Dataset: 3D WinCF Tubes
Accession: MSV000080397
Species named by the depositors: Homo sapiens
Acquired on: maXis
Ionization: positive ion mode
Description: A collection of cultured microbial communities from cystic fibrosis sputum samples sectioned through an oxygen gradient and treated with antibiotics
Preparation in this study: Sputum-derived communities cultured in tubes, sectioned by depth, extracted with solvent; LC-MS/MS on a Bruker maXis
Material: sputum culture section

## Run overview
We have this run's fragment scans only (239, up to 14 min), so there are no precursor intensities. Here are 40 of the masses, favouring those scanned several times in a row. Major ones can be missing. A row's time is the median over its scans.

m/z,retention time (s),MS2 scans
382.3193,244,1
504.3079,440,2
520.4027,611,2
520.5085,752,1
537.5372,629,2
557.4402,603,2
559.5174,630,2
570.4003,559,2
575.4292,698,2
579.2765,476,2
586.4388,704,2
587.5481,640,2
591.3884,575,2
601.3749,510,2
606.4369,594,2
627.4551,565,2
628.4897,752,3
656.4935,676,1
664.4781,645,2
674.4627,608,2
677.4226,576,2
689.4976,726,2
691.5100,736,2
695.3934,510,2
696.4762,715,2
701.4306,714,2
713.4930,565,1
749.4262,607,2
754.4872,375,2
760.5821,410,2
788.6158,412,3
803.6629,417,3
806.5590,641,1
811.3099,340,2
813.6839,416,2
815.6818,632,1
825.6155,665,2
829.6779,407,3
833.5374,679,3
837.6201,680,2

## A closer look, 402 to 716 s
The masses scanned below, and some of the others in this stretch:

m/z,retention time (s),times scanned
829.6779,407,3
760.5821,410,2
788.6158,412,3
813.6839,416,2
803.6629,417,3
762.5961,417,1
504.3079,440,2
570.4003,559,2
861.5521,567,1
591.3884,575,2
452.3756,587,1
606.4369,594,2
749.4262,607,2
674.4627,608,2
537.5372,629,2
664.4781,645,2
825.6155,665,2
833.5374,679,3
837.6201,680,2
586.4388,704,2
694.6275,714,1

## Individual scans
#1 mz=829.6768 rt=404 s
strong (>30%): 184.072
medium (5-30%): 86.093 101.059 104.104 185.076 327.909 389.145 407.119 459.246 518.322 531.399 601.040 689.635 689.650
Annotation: Tentative composition C47H94N2O7P+.
Peak assignments:
  101.059 C5H9O2+
  518.322 C26H49NO7P+

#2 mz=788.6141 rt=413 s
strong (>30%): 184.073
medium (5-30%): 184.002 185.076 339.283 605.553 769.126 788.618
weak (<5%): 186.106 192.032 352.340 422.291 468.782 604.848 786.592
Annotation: PC 36:1, C44H86NO8P, [M+H]+; phosphatidylcholine by its class-specific fragments. Sum composition; the individual chains are not resolved.
Peak assignments:
  422.291 C24H40NO5+
  605.553 C39H73O4+
  788.618 C44H87NO8P+ precursor

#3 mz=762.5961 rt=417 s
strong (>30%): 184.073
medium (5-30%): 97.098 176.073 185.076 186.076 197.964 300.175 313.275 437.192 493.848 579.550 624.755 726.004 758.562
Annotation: Lipid: PC 34:0 (C42H84NO8P, [M+H]+).
Peak assignments:
  579.550 C41H71O+

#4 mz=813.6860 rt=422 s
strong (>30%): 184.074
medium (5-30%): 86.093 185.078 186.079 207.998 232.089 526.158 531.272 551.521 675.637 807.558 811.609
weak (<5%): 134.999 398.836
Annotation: Level 3: SM 42:2;O2 | C47H93N2O6P | [M+H]+. Only the total of carbons and double bonds is known.

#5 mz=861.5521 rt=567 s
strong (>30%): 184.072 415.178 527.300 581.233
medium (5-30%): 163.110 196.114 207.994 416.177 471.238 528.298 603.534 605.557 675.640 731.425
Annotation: Unknown.

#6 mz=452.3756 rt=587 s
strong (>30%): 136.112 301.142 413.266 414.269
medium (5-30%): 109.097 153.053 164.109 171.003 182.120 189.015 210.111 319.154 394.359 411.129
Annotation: Small ions: 136.112 C9H14N+.

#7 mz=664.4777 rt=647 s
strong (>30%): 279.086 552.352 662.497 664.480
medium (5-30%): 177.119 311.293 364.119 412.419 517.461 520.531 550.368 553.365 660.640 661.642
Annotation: Not annotated.

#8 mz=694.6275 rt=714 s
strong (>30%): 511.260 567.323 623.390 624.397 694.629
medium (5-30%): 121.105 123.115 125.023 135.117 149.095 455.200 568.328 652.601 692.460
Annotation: Small ions: 135.117 C10H15+.

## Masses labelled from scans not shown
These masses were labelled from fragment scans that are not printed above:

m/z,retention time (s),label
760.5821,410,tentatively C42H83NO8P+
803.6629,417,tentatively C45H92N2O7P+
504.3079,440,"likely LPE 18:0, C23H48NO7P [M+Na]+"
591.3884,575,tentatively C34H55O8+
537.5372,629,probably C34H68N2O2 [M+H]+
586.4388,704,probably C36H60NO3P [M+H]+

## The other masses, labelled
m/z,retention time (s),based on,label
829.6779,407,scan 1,tentatively C47H94N2O7P+
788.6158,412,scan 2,"PC 36:1, C44H86NO8P [M+H]+"
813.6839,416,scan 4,"SM 42:2;O2, C47H93N2O6P [M+H]+"
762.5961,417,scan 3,"PC 34:0, C42H84NO8P [M+H]+"
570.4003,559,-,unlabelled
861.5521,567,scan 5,unlabelled
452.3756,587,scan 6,unlabelled
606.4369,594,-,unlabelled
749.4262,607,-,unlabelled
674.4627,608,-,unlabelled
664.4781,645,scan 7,unlabelled
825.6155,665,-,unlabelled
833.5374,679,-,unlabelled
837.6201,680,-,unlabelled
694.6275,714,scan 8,unlabelled